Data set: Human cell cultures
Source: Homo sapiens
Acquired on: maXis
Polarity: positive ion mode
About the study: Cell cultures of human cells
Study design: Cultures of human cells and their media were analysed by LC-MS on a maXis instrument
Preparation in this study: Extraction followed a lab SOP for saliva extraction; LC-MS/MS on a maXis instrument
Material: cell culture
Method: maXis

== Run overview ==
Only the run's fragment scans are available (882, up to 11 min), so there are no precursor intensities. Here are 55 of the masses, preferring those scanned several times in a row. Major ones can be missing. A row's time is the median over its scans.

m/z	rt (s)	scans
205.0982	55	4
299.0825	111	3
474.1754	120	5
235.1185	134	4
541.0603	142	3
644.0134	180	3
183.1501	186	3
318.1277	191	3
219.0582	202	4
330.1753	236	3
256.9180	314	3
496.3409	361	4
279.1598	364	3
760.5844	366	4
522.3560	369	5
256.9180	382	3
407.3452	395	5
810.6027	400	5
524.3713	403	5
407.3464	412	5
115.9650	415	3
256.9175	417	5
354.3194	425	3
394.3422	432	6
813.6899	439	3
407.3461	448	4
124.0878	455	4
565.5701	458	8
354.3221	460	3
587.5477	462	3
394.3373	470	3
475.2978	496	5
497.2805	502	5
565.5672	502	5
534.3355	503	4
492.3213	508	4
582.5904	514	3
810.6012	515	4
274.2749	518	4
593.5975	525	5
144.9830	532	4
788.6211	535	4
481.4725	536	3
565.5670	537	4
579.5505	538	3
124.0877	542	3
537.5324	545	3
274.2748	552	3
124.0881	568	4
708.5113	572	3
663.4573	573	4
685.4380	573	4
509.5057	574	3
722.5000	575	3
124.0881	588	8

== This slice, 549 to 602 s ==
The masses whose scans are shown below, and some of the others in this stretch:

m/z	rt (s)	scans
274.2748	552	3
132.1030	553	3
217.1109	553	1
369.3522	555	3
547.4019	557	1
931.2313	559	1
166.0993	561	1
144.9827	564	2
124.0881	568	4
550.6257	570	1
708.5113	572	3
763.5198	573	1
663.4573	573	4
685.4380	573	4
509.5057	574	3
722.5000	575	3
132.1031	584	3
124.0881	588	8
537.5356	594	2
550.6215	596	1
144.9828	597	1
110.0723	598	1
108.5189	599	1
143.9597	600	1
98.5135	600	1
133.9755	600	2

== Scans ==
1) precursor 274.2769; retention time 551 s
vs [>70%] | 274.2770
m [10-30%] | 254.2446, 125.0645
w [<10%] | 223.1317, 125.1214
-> Ion formula probably C16H36NO2+.

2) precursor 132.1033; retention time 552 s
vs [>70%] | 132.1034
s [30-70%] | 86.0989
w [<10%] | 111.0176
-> Ion formula C6H14NO2+; adduct and structure open. This scan alone may not settle the call.

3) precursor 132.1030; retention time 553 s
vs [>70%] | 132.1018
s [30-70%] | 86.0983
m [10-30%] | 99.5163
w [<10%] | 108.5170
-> Likely formula C6H13NO2 ([M+H]+, ion C6H14NO2+). Confidence 0.92. Likely class: Carboxylic acids and derivatives. This scan alone may not settle the call.
Annotated peaks: 86.0983: C5H12N+ loss of CH2O2 | 132.1018: precursor
Structure candidates for C6H13NO2 [M+H]+, most likely first: Leucine, CC(C)CC(N)C(=O)O (0.45) | Isoleucine, CCC(C)C(N)C(=O)O (0.07) | none of these (0.48)

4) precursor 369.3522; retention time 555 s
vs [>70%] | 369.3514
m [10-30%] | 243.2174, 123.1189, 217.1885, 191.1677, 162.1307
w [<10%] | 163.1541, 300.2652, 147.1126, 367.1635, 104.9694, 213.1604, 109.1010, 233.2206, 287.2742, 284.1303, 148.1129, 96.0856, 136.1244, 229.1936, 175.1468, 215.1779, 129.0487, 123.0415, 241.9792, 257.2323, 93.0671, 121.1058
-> Ion formula probably C27H45+. This scan alone may not settle the call.

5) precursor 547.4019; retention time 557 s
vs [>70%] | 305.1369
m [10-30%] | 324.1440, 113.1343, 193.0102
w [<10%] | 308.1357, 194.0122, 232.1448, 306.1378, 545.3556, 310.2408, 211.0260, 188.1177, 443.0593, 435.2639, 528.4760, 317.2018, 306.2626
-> Likely formula C33H54O6 ([M+H]+, ion C33H55O6+). Confidence 0.90. Likely class: Benzene and substituted derivatives.
Annotated peaks: 113.1343: C8H17+ | 211.0260: C9H7O6+ | 305.1369: C17H21O5+

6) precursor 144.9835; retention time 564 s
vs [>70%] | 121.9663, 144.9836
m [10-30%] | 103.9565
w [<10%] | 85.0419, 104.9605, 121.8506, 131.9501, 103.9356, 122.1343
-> Ion formula probably C5H2N2NaS+. This scan alone may not settle the call. Much of the strong signal is not assigned to this ion.

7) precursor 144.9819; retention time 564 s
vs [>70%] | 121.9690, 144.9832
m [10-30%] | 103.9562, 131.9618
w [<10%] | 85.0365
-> Likely inorganic or metal-containing ion. Confidence 0.80.

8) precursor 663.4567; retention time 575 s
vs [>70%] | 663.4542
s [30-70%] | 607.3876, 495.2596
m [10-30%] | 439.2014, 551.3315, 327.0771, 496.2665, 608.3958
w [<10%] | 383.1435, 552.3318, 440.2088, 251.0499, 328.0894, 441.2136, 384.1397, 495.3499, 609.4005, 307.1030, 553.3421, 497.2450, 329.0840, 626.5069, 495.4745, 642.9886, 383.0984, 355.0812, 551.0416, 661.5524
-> Ion formula C42H64O4P+; adduct and structure open. Confidence 0.95. Likely class: Organic phosphoric acids and derivatives.
Annotated peaks: 327.0771: C18H16O4P+ | 383.1435: C22H24O4P+ | 439.2014: C26H32O4P+ | 551.3315: C34H48O4P+ | 553.3421: C34H50O4P+ | 607.3876: C38H56O4P+ loss of C4H8 | 663.4542: precursor

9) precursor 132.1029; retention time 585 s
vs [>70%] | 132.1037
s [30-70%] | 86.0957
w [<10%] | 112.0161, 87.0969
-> Likely formula C6H13NO2 ([M+H]+, ion C6H14NO2+). Confidence 0.94. Likely class: Carboxylic acids and derivatives.
Annotated peaks: 86.0957: C5H12N+ loss of CH2O2 | 132.1037: precursor

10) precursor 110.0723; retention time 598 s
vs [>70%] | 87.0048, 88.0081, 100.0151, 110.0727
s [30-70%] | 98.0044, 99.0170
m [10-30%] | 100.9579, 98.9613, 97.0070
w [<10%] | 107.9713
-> Ion formula probably C5H8N3+. The call may need more than this one scan. Much of the strong signal is not assigned to this ion.

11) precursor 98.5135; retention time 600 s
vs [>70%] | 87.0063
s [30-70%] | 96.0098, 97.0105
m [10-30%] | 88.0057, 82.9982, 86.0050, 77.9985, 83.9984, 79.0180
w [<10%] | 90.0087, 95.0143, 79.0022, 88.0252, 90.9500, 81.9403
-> Not annotated.

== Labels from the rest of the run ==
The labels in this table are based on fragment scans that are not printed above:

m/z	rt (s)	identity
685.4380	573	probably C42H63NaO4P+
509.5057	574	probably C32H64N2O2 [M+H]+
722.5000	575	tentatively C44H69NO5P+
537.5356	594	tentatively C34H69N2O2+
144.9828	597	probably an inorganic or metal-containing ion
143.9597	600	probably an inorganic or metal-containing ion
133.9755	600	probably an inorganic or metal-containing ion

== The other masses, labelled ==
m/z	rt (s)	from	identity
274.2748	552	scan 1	tentatively C16H36NO2+
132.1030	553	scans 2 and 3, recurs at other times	probably C6H13NO2 [M+H]+ (perhaps background, or a peak's tail)
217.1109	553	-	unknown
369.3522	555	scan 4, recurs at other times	tentatively C27H45+ (perhaps background, or a peak's tail)
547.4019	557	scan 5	probably C33H54O6 [M+H]+
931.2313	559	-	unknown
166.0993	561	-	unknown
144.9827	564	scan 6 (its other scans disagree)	tentatively C5H2N2NaS+ (the spectrum may be mixed)
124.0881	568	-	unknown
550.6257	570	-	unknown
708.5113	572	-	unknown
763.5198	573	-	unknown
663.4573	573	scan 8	C42H64O4P+
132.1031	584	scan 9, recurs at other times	probably C6H13NO2 [M+H]+ (perhaps background, or a peak's tail)
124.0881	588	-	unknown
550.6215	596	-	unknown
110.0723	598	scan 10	tentatively C5H8N3+ (the spectrum may be mixed)
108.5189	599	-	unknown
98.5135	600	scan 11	unknown